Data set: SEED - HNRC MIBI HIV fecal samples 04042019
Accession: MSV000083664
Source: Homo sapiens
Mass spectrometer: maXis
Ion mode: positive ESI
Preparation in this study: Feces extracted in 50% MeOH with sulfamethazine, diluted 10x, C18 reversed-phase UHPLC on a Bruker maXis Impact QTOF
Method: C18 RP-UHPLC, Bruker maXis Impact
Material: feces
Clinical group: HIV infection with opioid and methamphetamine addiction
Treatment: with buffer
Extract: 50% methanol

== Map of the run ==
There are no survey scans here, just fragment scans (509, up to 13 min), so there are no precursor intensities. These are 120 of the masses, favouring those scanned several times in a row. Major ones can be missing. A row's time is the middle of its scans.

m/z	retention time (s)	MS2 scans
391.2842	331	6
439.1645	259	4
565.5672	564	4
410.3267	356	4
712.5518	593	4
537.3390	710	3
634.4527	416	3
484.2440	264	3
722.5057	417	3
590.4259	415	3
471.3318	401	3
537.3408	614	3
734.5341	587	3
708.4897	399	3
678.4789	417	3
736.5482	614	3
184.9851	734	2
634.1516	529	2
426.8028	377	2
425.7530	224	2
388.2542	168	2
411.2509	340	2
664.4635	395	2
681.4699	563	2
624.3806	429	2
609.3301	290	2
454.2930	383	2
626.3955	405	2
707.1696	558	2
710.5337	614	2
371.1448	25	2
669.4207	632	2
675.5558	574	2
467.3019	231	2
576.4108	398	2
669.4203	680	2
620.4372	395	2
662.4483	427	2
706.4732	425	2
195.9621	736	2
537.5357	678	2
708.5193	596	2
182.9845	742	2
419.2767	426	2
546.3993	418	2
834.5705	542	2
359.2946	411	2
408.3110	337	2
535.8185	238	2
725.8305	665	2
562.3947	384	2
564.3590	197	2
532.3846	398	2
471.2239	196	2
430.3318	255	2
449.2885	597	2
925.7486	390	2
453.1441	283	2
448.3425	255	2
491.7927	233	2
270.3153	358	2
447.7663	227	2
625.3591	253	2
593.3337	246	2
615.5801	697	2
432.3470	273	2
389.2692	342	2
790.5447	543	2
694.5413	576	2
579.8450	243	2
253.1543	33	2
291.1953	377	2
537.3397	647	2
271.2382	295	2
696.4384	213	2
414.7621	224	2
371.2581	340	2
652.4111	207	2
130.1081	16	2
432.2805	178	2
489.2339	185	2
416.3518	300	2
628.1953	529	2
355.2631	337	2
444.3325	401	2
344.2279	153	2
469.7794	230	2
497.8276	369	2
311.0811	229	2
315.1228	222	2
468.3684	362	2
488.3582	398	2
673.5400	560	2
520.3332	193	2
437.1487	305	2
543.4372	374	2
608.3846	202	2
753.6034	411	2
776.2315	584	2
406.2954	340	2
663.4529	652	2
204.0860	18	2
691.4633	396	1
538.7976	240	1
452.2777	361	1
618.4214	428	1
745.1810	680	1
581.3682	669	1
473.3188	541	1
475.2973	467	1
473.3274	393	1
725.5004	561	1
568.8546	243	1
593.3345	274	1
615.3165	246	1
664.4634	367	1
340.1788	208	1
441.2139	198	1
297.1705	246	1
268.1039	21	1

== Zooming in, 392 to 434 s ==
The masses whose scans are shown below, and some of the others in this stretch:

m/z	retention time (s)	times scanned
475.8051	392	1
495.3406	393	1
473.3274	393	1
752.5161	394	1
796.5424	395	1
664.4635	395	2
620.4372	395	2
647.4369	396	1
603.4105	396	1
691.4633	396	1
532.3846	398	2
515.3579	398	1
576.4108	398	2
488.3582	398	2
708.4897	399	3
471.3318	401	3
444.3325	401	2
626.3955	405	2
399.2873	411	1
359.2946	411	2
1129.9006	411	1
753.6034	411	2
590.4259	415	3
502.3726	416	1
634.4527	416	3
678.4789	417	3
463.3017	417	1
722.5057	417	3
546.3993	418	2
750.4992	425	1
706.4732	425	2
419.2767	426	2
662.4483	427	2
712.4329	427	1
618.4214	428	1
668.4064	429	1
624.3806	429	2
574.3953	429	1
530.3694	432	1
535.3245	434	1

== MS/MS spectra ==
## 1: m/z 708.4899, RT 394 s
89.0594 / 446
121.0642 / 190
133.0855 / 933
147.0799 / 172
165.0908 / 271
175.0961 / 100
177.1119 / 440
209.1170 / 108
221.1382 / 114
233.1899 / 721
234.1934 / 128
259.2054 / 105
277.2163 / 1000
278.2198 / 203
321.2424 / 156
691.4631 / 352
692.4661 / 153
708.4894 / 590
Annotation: [M+NH4]+ of C36H66O12; best candidate, uncertain: Octoxynol-11, CC(C)(C)CC(C)(C)c1ccc(OCCOCCOCCOCCOCCOCCOCCOCCOCCOCCOCCO)cc1.
Assigned peaks:
- 89.0594 C4H9O2+
- 121.0642 C8H9O+
- 133.0855 C6H13O3+
- 147.0799 C10H11O+
- 165.0908 C10H13O2+
- 175.0961 C8H15O4+
- 177.1119 C8H17O4+
- 209.1170 C12H17O3+
- 221.1382 C10H21O5+
- 233.1899 C16H25O+
- 259.2054 C18H27O+
- 277.2163 C18H29O2+
- 321.2424 C20H33O3+
- 691.4631 C36H67O12+ loss of NH3
- 708.4894 precursor
Ranked candidates for C36H66O12 [M+NH4]+:
- 56% Octoxynol-11, CC(C)(C)CC(C)(C)c1ccc(OCCOCCOCCOCCOCCOCCOCCOCCOCCOCCOCCO)cc1
- 8% CCCCCCCCc1ccc(OCCOCCOCCOCCOCCOCCOCCOCCOCCOCCOCCO)cc1
- 36% something else

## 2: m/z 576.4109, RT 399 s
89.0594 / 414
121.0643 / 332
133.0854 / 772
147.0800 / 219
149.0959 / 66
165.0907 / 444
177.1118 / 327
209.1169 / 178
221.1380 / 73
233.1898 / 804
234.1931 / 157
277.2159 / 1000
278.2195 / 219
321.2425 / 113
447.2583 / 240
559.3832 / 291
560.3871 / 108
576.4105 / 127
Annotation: [M+NH4]+ of C30H54O9; best candidate, uncertain: Anapoe-X-114, CC(C)(C)CC(C)(C)c1ccc(OCCOCCOCCOCCOCCOCCOCCOCCO)cc1. Likely class: Benzene and substituted derivatives.
Assigned peaks:
- 89.0594 C4H9O2+
- 121.0643 C8H9O+
- 133.0854 C6H13O3+
- 147.0800 C10H11O+
- 149.0959 C10H13O+
- 165.0907 C10H13O2+
- 177.1118 C8H17O4+
- 209.1169 C12H17O3+
- 221.1380 C10H21O5+
- 233.1898 C16H25O+
- 277.2159 C18H29O2+
- 447.2583 C22H39O9+ loss of C8H19N
- 559.3832 C30H55O9+ loss of NH3
- 576.4105 precursor
Ranked candidates for C30H54O9 [M+NH4]+:
- 59% Anapoe-X-114, CC(C)(C)CC(C)(C)c1ccc(OCCOCCOCCOCCOCCOCCOCCOCCO)cc1
- 41% something else

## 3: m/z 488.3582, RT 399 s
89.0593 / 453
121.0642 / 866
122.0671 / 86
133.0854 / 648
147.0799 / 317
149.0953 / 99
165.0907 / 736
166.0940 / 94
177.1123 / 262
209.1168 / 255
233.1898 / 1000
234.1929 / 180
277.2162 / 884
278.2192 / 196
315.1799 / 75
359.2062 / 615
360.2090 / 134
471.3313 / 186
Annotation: [M+NH4]+ of C26H46O7; best candidate, uncertain: CC(C)(C)CC(C)(C)c1ccc(OCCOCCOCCOCCOCCOCCO)cc1. Likely class: Benzene and substituted derivatives.
Assigned peaks:
- 121.0642 C8H9O+
- 147.0799 C10H11O+
- 149.0953 C10H13O+
- 165.0907 C10H13O2+
- 209.1168 C12H17O3+
- 233.1898 C16H25O+
- 315.1799 C16H27O6+ loss of C10H23NO
- 359.2062 C18H31O7+ loss of C8H19N
- 471.3313 C26H47O7+ loss of NH3
Ranked candidates for C26H46O7 [M+NH4]+:
- 51% CC(C)(C)CC(C)(C)c1ccc(OCCOCCOCCOCCOCCOCCO)cc1
- 49% something else

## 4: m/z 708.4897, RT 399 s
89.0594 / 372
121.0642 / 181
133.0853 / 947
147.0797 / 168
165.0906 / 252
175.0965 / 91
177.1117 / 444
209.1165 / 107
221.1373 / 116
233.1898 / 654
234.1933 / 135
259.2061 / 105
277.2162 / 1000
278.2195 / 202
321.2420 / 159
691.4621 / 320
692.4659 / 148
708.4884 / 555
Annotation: Likely formula C36H66O12 ([M+NH4]+, ion C36H70NO12+).
Assigned peaks:
- 89.0594 C4H9O2+
- 121.0642 C8H9O+
- 133.0853 C6H13O3+
- 147.0797 C10H11O+
- 165.0906 C10H13O2+
- 175.0965 C8H15O4+
- 177.1117 C8H17O4+
- 209.1165 C12H17O3+
- 221.1373 C10H21O5+
- 233.1898 C16H25O+
- 277.2162 C18H29O2+
- 321.2420 C20H33O3+
- 691.4621 C36H67O12+ loss of NH3
- 708.4884 precursor
Ranked candidates for C36H66O12 [M+NH4]+:
- 44% Octoxynol-11, CC(C)(C)CC(C)(C)c1ccc(OCCOCCOCCOCCOCCOCCOCCOCCOCCOCCOCCO)cc1
- 20% CCCCCCCCc1ccc(OCCOCCOCCOCCOCCOCCOCCOCCOCCOCCOCCO)cc1
- 36% something else

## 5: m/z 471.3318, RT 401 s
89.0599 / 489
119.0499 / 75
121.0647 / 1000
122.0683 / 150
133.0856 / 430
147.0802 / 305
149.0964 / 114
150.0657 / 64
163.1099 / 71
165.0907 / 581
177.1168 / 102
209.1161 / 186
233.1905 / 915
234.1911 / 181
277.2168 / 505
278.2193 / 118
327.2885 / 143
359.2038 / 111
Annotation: Appears at about the same time as scan 3, and together they fit one molecule, C26H46O7, as [M+NH4]+ there and [M+H]+ here. [M+H]+ of C26H46O7; best candidate, uncertain: CC(C)(C)CC(C)(C)c1ccc(OCCOCCOCCOCCOCCOCCO)cc1. Likely class: Benzene and substituted derivatives.
Assigned peaks:
- 121.0647 C8H9O+
- 147.0802 C10H11O+
- 149.0964 C10H13O+
- 165.0907 C10H13O2+
- 209.1161 C12H17O3+
- 327.2885 C20H39O3+ loss of C6H8O4
Ranked candidates for C26H46O7 [M+H]+:
- 63% CC(C)(C)CC(C)(C)c1ccc(OCCOCCOCCOCCOCCOCCO)cc1
- 37% something else

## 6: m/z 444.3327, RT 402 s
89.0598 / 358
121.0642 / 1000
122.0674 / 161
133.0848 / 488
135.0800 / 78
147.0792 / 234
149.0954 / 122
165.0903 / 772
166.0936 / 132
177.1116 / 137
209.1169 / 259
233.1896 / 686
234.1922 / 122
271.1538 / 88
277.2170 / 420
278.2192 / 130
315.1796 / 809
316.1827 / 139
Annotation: [M+NH4]+ of C24H42O6; best candidate, uncertain: CC(C)(C)CC(C)(C)c1ccc(OCCOCCOCCOCCOCCO)cc1. Likely class: Benzene and substituted derivatives.
Assigned peaks:
- 121.0642 C8H9O+
- 135.0800 C9H11O+
- 147.0792 C10H11O+
- 149.0954 C10H13O+
- 165.0903 C10H13O2+
- 209.1169 C12H17O3+
- 233.1896 C16H25O+
- 271.1538 C14H23O5+ loss of C10H23NO
- 315.1796 C16H27O6+ loss of C8H19N
Ranked candidates for C24H42O6 [M+NH4]+:
- 68% CC(C)(C)CC(C)(C)c1ccc(OCCOCCOCCOCCOCCO)cc1
- 4% CCCCCC(C)(C)c1ccc(OCCOCCOCCOCCOCCO)cc1
- 28% something else

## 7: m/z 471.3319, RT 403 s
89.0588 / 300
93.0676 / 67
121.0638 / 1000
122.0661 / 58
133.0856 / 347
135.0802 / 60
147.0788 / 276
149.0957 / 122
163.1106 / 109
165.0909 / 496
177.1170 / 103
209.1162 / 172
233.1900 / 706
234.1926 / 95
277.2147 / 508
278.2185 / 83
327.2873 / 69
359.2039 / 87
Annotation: Comes out with scan 3, and together they fit one molecule, C26H46O7, as [M+NH4]+ there and [M+H]+ here. [M+H]+ of C26H46O7; best candidate, uncertain: CC(C)(C)CC(C)(C)c1ccc(OCCOCCOCCOCCOCCOCCO)cc1. Likely class: Benzene and substituted derivatives.
Assigned peaks:
- 121.0638 C8H9O+
- 135.0802 C9H11O+
- 149.0957 C10H13O+
- 163.1106 C11H15O+
- 165.0909 C10H13O2+
- 209.1162 C12H17O3+
- 233.1900 C16H25O+
- 277.2147 C18H29O2+ loss of C8H18O5
Ranked candidates for C26H46O7 [M+H]+:
- 64% CC(C)(C)CC(C)(C)c1ccc(OCCOCCOCCOCCOCCOCCO)cc1
- 36% something else

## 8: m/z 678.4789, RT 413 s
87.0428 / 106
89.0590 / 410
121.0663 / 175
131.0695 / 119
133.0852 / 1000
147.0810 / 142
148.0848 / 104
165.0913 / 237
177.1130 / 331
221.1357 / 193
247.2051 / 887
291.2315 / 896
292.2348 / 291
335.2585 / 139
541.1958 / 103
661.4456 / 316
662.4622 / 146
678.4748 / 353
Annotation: Tentatively CCCCCCCCCc1ccc(OCCOCCOCCOCCOCCOCCOCCOCCOCCOCCO)cc1 or a related isomer (C35H64O11, [M+NH4]+). Likely class: Phenol ethers. This scan alone may not settle the call.
Assigned peaks:
- 89.0590 C4H9O2+
- 131.0695 C6H11O3+
- 133.0852 C6H13O3+
- 147.0810 C10H11O+
- 165.0913 C10H13O2+
- 247.2051 C17H27O+
- 291.2315 C19H31O2+
- 335.2585 C21H35O3+
- 678.4748 precursor
Ranked candidates for C35H64O11 [M+NH4]+:
- 30% CCCCCCCCCc1ccc(OCCOCCOCCOCCOCCOCCOCCOCCOCCOCCO)cc1
- 5% CC(C)CC(C)CC(C)c1ccc(OCCOCCOCCOCCOCCOCCOCCOCCOCCOCCO)cc1
- 5% CCC(C)CCC(CC)c1ccc(OCCOCCOCCOCCOCCOCCOCCOCCOCCOCCO)cc1
- 3% CCCCCCC(C)(C)c1ccc(OCCOCCOCCOCCOCCOCCOCCOCCOCCOCCO)cc1
- 3% CC(C)CCCCCCc1ccc(OCCOCCOCCOCCOCCOCCOCCOCCOCCOCCO)cc1
- 54% something else

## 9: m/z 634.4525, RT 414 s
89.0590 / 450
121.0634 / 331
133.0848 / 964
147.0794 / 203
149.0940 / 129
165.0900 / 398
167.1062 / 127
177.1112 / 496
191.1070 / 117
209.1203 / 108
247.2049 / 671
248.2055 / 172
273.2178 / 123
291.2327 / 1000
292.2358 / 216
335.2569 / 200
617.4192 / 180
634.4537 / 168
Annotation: Ion formula C33H64NO10+; adduct and structure open. Likely class: Phenol ethers. This scan alone may not settle the call.
Assigned peaks:
- 89.0590 C4H9O2+
- 133.0848 C6H13O3+
- 147.0794 C10H11O+
- 165.0900 C10H13O2+
- 167.1062 C10H15O2+
- 177.1112 C8H17O4+
- 191.1070 C12H15O2+
- 209.1203 C15H15N+•
- 247.2049 C17H27O+
- 335.2569 C21H35O3+
- 634.4537 precursor

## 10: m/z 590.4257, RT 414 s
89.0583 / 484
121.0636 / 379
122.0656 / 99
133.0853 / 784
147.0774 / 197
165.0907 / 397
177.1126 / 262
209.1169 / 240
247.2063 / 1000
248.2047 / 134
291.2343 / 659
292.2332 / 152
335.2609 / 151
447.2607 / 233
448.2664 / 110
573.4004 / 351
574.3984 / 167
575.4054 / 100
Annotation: Ion formula C31H60NO9+; adduct and structure open. This scan alone may not settle the call.

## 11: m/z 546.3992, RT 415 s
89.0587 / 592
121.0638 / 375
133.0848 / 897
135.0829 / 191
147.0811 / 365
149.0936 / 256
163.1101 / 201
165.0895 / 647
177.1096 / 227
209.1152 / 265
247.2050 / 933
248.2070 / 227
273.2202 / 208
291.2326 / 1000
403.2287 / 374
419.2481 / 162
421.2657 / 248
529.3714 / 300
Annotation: Ion formula C29H56NO8+; adduct and structure open. This scan alone may not settle the call.
Assigned peaks:
- 121.0638 C8H9O+
- 147.0811 C10H11O+
- 247.2050 C17H27O+
- 273.2202 C19H29O+
- 529.3714 C29H53O8+ loss of NH3

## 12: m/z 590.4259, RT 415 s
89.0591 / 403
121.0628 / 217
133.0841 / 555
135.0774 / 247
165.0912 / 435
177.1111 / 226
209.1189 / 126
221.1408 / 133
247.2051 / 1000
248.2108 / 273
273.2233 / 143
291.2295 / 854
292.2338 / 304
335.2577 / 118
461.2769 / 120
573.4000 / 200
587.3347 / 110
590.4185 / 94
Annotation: Ion formula C31H60NO9+; adduct and structure open. This scan alone may not settle the call.

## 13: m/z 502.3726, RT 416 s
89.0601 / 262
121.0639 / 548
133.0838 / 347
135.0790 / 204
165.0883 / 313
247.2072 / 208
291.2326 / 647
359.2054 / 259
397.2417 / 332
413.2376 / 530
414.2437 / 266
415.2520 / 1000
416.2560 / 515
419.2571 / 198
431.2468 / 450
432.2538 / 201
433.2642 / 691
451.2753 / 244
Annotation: Ion formula probably C27H52NO7+. This scan alone may not settle the call. Some main peaks are unassigned, so the spectrum may be mixed.

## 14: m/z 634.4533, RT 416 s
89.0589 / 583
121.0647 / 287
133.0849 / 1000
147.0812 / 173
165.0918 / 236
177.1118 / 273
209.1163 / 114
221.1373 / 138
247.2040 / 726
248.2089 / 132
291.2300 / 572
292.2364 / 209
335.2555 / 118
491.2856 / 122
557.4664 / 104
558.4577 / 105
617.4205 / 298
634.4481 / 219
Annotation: [M+NH4]+ of C33H60O10; best candidate, uncertain: Nonoxynol-9, CCCCCCCCCc1ccc(OCCOCCOCCOCCOCCOCCOCCOCCOCCO)cc1.

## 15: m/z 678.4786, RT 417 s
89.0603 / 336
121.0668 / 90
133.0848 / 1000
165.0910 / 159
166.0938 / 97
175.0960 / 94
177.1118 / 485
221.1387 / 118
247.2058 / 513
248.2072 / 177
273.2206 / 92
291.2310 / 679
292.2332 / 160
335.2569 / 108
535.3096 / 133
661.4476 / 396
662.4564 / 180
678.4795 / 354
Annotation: Tentatively CCCCCCCCCc1ccc(OCCOCCOCCOCCOCCOCCOCCOCCOCCOCCO)cc1 or a related isomer (C35H64O11, [M+NH4]+).
Assigned peaks:
- 89.0603 C4H9O2+
- 133.0848 C6H13O3+
- 165.0910 C10H13O2+
- 175.0960 C8H15O4+
- 177.1118 C8H17O4+
- 221.1387 C10H21O5+
- 247.2058 C17H27O+
- 273.2206 C19H29O+
- 291.2310 C19H31O2+
- 335.2569 C21H35O3+
- 535.3096 C26H47O11+ loss of C9H21N
- 678.4795 precursor
Ranked candidates for C35H64O11 [M+NH4]+:
- 27% CCCCCCCCCc1ccc(OCCOCCOCCOCCOCCOCCOCCOCCOCCOCCO)cc1
- 16% CCCCCCC(C)(C)c1ccc(OCCOCCOCCOCCOCCOCCOCCOCCOCCOCCO)cc1
- 4% CC(C)CC(C)CC(C)c1ccc(OCCOCCOCCOCCOCCOCCOCCOCCOCCOCCO)cc1
- 53% something else

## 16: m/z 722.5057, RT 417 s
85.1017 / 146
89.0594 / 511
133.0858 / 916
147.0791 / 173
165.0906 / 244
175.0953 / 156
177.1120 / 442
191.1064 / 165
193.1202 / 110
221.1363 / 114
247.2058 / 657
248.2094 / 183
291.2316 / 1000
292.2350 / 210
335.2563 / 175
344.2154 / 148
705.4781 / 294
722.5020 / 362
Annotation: Tentatively CCCCCCCCCc1ccc(OCCOCCOCCOCCOCCOCCOCCOCCOCCOCCOCCO)cc1 or a related isomer (C37H68O12, [M+NH4]+).
Assigned peaks:
- 85.1017 C6H13+
- 89.0594 C4H9O2+
- 133.0858 C6H13O3+
- 165.0906 C10H13O2+
- 175.0953 C8H15O4+
- 177.1120 C8H17O4+
- 191.1064 C12H15O2+
- 247.2058 C17H27O+
- 291.2316 C19H31O2+
- 335.2563 C21H35O3+
- 705.4781 C37H69O12+ loss of NH3
- 722.5020 precursor
Ranked candidates for C37H68O12 [M+NH4]+:
- 27% CCCCCCCCCc1ccc(OCCOCCOCCOCCOCCOCCOCCOCCOCCOCCOCCO)cc1
- 14% CCCCCCC(C)(C)c1ccc(OCCOCCOCCOCCOCCOCCOCCOCCOCCOCCOCCO)cc1
- 3% CCC(C)CCC(CC)c1ccc(OCCOCCOCCOCCOCCOCCOCCOCCOCCOCCOCCO)cc1
- 56% something else

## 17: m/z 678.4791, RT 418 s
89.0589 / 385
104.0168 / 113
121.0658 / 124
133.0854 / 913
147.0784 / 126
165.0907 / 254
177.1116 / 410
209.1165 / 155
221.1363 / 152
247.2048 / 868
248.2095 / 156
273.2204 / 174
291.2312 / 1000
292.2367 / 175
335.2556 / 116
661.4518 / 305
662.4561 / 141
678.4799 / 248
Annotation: Tentatively CCCCCCCCCc1ccc(OCCOCCOCCOCCOCCOCCOCCOCCOCCOCCO)cc1 or a related isomer (C35H64O11, [M+NH4]+).
Assigned peaks:
- 89.0589 C4H9O2+
- 133.0854 C6H13O3+
- 165.0907 C10H13O2+
- 177.1116 C8H17O4+
- 209.1165 C12H17O3+
- 247.2048 C17H27O+
- 273.2204 C19H29O+
- 291.2312 C19H31O2+
- 661.4518 C35H65O11+ loss of NH3
- 678.4799 precursor
Ranked candidates for C35H64O11 [M+NH4]+:
- 27% CCCCCCCCCc1ccc(OCCOCCOCCOCCOCCOCCOCCOCCOCCOCCO)cc1
- 16% CCCCCCC(C)(C)c1ccc(OCCOCCOCCOCCOCCOCCOCCOCCOCCOCCO)cc1
- 4% CC(C)CC(C)CC(C)c1ccc(OCCOCCOCCOCCOCCOCCOCCOCCOCCOCCO)cc1
- 53% something else

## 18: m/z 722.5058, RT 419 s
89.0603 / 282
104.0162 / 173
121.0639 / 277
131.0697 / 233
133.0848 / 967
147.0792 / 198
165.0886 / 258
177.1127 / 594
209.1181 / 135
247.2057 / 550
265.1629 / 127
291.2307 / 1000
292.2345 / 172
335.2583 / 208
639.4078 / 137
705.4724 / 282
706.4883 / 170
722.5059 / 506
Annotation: [M+NH4]+ of C37H68O12; best candidate, uncertain: CCCCCCCCCc1ccc(OCCOCCOCCOCCOCCOCCOCCOCCOCCOCCOCCO)cc1. This scan alone may not settle the call.
Assigned peaks:
- 89.0603 C4H9O2+
- 121.0639 C8H9O+
- 131.0697 C6H11O3+
- 133.0848 C6H13O3+
- 147.0792 C10H11O+
- 247.2057 C17H27O+
- 291.2307 C19H31O2+
- 335.2583 C21H35O3+
- 722.5059 precursor
Ranked candidates for C37H68O12 [M+NH4]+:
- 62% CCCCCCCCCc1ccc(OCCOCCOCCOCCOCCOCCOCCOCCOCCOCCOCCO)cc1
- 38% something else

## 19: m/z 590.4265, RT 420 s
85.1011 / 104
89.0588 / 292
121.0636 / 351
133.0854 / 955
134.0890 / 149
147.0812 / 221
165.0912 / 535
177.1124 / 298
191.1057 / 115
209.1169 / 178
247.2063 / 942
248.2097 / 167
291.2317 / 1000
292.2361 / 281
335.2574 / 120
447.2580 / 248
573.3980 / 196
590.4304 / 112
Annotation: Tentatively CCCCCCCCCc1ccc(OCCOCCOCCOCCOCCOCCOCCOCCO)cc1 or a related isomer (C31H56O9, [M+NH4]+). Likely class: Benzene and substituted derivatives.
Assigned peaks:
- 85.1011 C6H13+
- 121.0636 C8H9O+
- 165.0912 C10H13O2+
- 191.1057 C12H15O2+
- 209.1169 C12H17O3+
- 291.2317 C19H31O2+
- 447.2580 C22H39O9+ loss of C9H21N
- 573.3980 C31H57O9+ loss of NH3
- 590.4304 precursor
Ranked candidates for C31H56O9 [M+NH4]+:
- 19% CCCCCCC(C)(C)c1ccc(OCCOCCOCCOCCOCCOCCOCCOCCO)cc1
- 19% CCCCCCCCCc1ccc(OCCOCCOCCOCCOCCOCCOCCOCCO)cc1
- 62% something else

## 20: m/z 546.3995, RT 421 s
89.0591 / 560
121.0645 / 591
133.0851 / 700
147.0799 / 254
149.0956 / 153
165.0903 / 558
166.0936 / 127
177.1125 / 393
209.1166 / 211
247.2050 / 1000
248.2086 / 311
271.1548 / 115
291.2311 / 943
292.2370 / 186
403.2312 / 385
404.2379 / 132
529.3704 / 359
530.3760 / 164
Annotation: Tentatively CCCCCCCCCc1ccc(OCCOCCOCCOCCOCCOCCOCCO)cc1 or a related isomer (C29H52O8, [M+NH4]+). Likely class: Benzene and substituted derivatives.
Assigned peaks:
- 121.0645 C8H9O+
- 147.0799 C10H11O+
- 149.0956 C10H13O+
- 165.0903 C10H13O2+
- 209.1166 C12H17O3+
- 247.2050 C17H27O+
- 291.2311 C19H31O2+
- 403.2312 C20H35O8+ loss of C9H21N
- 529.3704 C29H53O8+ loss of NH3
Ranked candidates for C29H52O8 [M+NH4]+:
- 22% CCCCCCCCCc1ccc(OCCOCCOCCOCCOCCOCCOCCO)cc1
- 18% CCCCCCC(C)(C)c1ccc(OCCOCCOCCOCCOCCOCCOCCO)cc1
- 60% something else

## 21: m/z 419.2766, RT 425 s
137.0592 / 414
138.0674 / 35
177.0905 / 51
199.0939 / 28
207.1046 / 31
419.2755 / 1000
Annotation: Ion formula probably C23H40NaO5+. This scan alone may not settle the call.
Assigned peaks:
- 137.0592 C8H9O2+
- 177.0905 C11H13O2+
- 199.0939 C8H16NaO4+
- 419.2755 precursor

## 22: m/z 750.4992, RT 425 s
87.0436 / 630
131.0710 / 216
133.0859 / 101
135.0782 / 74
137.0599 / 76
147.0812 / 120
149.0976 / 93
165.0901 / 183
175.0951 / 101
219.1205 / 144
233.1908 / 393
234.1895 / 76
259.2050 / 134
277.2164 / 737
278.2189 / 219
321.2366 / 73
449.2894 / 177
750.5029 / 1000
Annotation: Small ions: 137.0599 C8H9O2+, 133.0859 C6H13O3+, 87.0436 C4H7O2+.

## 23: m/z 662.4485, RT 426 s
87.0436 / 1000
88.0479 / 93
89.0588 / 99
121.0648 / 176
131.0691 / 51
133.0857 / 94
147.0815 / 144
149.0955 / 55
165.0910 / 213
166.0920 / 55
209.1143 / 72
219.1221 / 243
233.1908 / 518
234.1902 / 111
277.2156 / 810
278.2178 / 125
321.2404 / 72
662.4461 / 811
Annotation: Tentatively CCCCCCCCc1ccc(OCCOCCOCCOCCOCCOCCOCCOCCOCCOC(C)=O)cc1 or a related isomer (C34H60O11, [M+NH4]+).
Assigned peaks:
- 87.0436 C4H7O2+
- 89.0588 C4H9O2+
- 121.0648 C8H9O+
- 131.0691 C6H11O3+
- 133.0857 C6H13O3+
- 149.0955 C10H13O+
- 165.0910 C10H13O2+
- 219.1221 C10H19O5+
- 277.2156 C18H29O2+
- 662.4461 precursor
Ranked candidates for C34H60O11 [M+NH4]+:
- 22% CCCCCCCCc1ccc(OCCOCCOCCOCCOCCOCCOCCOCCOCCOC(C)=O)cc1
- 6% CC(=O)OCCOCCOCCOCCOCCOCCOCCOCCOCCOc1ccc(C(C)(C)CC(C)(C)C)cc1 (in silico)
- 72% something else

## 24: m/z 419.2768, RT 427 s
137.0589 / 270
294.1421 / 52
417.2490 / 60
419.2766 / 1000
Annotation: Ion formula probably C23H40NaO5+. This scan alone may not settle the call.
Assigned peaks:
- 137.0589 C8H9O2+
- 419.2766 precursor

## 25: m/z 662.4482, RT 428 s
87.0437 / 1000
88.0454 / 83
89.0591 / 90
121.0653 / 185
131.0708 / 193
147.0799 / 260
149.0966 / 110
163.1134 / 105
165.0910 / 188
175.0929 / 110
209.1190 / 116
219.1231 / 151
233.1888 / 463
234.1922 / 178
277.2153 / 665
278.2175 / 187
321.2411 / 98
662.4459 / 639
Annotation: Tentatively CCCCCCCCc1ccc(OCCOCCOCCOCCOCCOCCOCCOCCOCCOC(C)=O)cc1 or a related isomer (C34H60O11, [M+NH4]+).
Assigned peaks:
- 87.0437 C4H7O2+
- 89.0591 C4H9O2+
- 121.0653 C8H9O+
- 131.0708 C6H11O3+
- 147.0799 C10H11O+
- 149.0966 C10H13O+
- 165.0910 C10H13O2+
- 209.1190 C15H15N+•
- 219.1231 C10H19O5+
- 233.1888 C16H25O+
- 277.2153 C18H29O2+
- 321.2411 C20H33O3+
- 662.4459 precursor
Ranked candidates for C34H60O11 [M+NH4]+:
- 22% CCCCCCCCc1ccc(OCCOCCOCCOCCOCCOCCOCCOCCOCCOC(C)=O)cc1
- 6% CC(=O)OCCOCCOCCOCCOCCOCCOCCOCCOCCOc1ccc(C(C)(C)CC(C)(C)C)cc1 (in silico)
- 72% something else

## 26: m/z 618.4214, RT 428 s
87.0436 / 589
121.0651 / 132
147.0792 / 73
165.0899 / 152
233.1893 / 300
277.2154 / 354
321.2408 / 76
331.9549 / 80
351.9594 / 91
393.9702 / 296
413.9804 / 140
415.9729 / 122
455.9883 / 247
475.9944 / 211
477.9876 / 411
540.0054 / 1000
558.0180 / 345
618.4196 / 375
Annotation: Ion formula C32H60NO10+; adduct and structure open. Some main peaks are unassigned, so the spectrum may be mixed.

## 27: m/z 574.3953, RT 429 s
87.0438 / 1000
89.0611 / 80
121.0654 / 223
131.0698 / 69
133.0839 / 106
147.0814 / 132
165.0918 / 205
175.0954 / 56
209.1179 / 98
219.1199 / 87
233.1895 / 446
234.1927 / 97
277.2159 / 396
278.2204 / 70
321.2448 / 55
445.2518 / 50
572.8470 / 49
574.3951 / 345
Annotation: Ion formula probably C30H56NO9+. The call may need more than this one scan.
Assigned peaks:
- 87.0438 C4H7O2+
- 121.0654 C8H9O+
- 131.0698 C6H11O3+
- 175.0954 C8H15O4+
- 233.1895 C16H25O+
- 277.2159 C18H29O2+
- 574.3951 precursor
Ranked candidates for C30H52O9 [M+NH4]+:
- 10% CC(=O)OCCOCCOCCOCCOCCOCCOCCOc1ccc(C(C)(C)CC(C)(C)C)cc1 (in silico)
- 9% CCCCCCCCc1ccc(OCCOCCOCCOCCOCCOCCOCCOC(C)=O)cc1
- 81% something else

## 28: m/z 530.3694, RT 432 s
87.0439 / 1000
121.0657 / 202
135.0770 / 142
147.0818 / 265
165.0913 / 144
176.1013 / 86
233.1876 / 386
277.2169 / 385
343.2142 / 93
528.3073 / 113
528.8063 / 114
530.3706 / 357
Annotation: Ion formula probably C28H52NO8+. This ion alone may not settle the call.

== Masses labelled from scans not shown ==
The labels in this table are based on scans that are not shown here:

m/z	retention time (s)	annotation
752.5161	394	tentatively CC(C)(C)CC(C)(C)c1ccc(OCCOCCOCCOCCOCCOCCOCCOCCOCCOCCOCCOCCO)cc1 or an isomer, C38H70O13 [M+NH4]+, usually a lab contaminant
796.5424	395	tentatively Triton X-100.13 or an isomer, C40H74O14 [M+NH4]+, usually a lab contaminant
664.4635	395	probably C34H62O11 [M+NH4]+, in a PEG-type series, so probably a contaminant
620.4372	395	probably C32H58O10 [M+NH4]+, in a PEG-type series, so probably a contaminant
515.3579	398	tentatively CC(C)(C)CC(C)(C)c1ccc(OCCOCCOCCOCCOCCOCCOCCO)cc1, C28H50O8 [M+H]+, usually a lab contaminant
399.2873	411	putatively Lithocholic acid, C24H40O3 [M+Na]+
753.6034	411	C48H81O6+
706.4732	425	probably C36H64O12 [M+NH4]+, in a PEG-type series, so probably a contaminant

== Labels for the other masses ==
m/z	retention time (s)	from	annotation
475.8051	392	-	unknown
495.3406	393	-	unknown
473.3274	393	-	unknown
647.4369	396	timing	probably [M+H]+ of the molecule that gives 664.4635 (C34H62O11), in a PEG-type series, so probably a contaminant
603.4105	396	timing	probably [M+H]+ of the molecule that gives 620.4372 (C32H58O10), in a PEG-type series, so probably a contaminant
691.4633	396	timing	probably [M+H]+ of the molecule that gives 708.4897 (tentatively Octoxynol-11), usually a lab contaminant
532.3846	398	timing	probably [M+NH4]+ of the molecule that gives 515.3579 (C28H50O8), usually a lab contaminant
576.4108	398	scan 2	tentatively Anapoe-X-114, C30H54O9 [M+NH4]+, usually a lab contaminant
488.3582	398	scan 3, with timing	probably [M+NH4]+ of the molecule that gives 471.3318 (C26H46O7), usually a lab contaminant
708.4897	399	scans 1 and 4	tentatively Octoxynol-11, C36H66O12 [M+NH4]+, usually a lab contaminant
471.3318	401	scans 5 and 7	tentatively CC(C)(C)CC(C)(C)c1ccc(OCCOCCOCCOCCOCCOCCO)cc1, C26H46O7 [M+H]+, usually a lab contaminant
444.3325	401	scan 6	tentatively CC(C)(C)CC(C)(C)c1ccc(OCCOCCOCCOCCOCCO)cc1, C24H42O6 [M+NH4]+, usually a lab contaminant
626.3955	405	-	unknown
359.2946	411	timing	probably [M+H-H2O]+ of the molecule that gives 399.2873 (putatively Lithocholic acid)
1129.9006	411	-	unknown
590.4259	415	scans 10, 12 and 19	tentatively CCCCCCCCCc1ccc(OCCOCCOCCOCCOCCOCCOCCOCCO)cc1 or an isomer, C31H56O9 [M+NH4]+, usually a lab contaminant
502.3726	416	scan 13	tentatively C27H52NO7+ (the spectrum may be mixed), in a PEG-type series, so probably a contaminant
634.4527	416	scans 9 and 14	tentatively Nonoxynol-9, C33H60O10 [M+NH4]+, usually a lab contaminant
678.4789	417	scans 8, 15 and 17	tentatively CCCCCCCCCc1ccc(OCCOCCOCCOCCOCCOCCOCCOCCOCCOCCO)cc1 or an isomer, C35H64O11 [M+NH4]+, usually a lab contaminant
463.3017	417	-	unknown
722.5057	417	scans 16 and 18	tentatively CCCCCCCCCc1ccc(OCCOCCOCCOCCOCCOCCOCCOCCOCCOCCOCCO)cc1 or an isomer, C37H68O12 [M+NH4]+, usually a lab contaminant
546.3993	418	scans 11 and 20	tentatively CCCCCCCCCc1ccc(OCCOCCOCCOCCOCCOCCOCCO)cc1 or an isomer, C29H52O8 [M+NH4]+, usually a lab contaminant
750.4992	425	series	probably an ethoxylated polymer, one of a series 44.026 Da apart in neutral mass
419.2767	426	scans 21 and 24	tentatively C23H40NaO5+
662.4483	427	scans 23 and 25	tentatively CCCCCCCCc1ccc(OCCOCCOCCOCCOCCOCCOCCOCCOCCOC(C)=O)cc1 or an isomer, C34H60O11 [M+NH4]+, usually a lab contaminant
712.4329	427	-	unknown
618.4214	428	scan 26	probably C32H60NO10+ (the spectrum may be mixed), in a PEG-type series, so probably a contaminant
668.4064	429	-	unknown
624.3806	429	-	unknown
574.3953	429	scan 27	tentatively C30H56NO9+, in a PEG-type series, so probably a contaminant
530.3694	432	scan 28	tentatively C28H52NO8+, in a PEG-type series, so probably a contaminant
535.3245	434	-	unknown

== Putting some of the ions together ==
- At 395 s, 2 masses probably come from one molecule, C34H62O11, in a PEG-type series, so probably a contaminant: 664.4635 [M+NH4]+ and 647.4369 [M+H]+.
- At 395 s, 2 masses probably come from one molecule, C32H58O10, in a PEG-type series, so probably a contaminant: 620.4372 [M+NH4]+ and 603.4105 [M+H]+.
- At 398 s, 2 masses probably come from one molecule, tentatively CC(C)(C)CC(C)(C)c1ccc(OCCOCCOCCOCCOCCOCCOCCO)cc1 (C28H50O8), usually a lab contaminant: 515.3579 [M+H]+ and 532.3846 [M+NH4]+.
- At 399 s, 2 masses probably come from one molecule, tentatively Octoxynol-11 (C36H66O12), usually a lab contaminant: 708.4897 [M+NH4]+ and 691.4633 [M+H]+.
- At 401 s, 2 masses probably come from one molecule, tentatively CC(C)(C)CC(C)(C)c1ccc(OCCOCCOCCOCCOCCOCCO)cc1 (C26H46O7), usually a lab contaminant: 471.3318 [M+H]+ and 488.3582 [M+NH4]+.
- At 411 s, 2 masses probably come from one molecule, putatively Lithocholic acid (C24H40O3): 399.2873 [M+Na]+ and 359.2946 [M+H-H2O]+.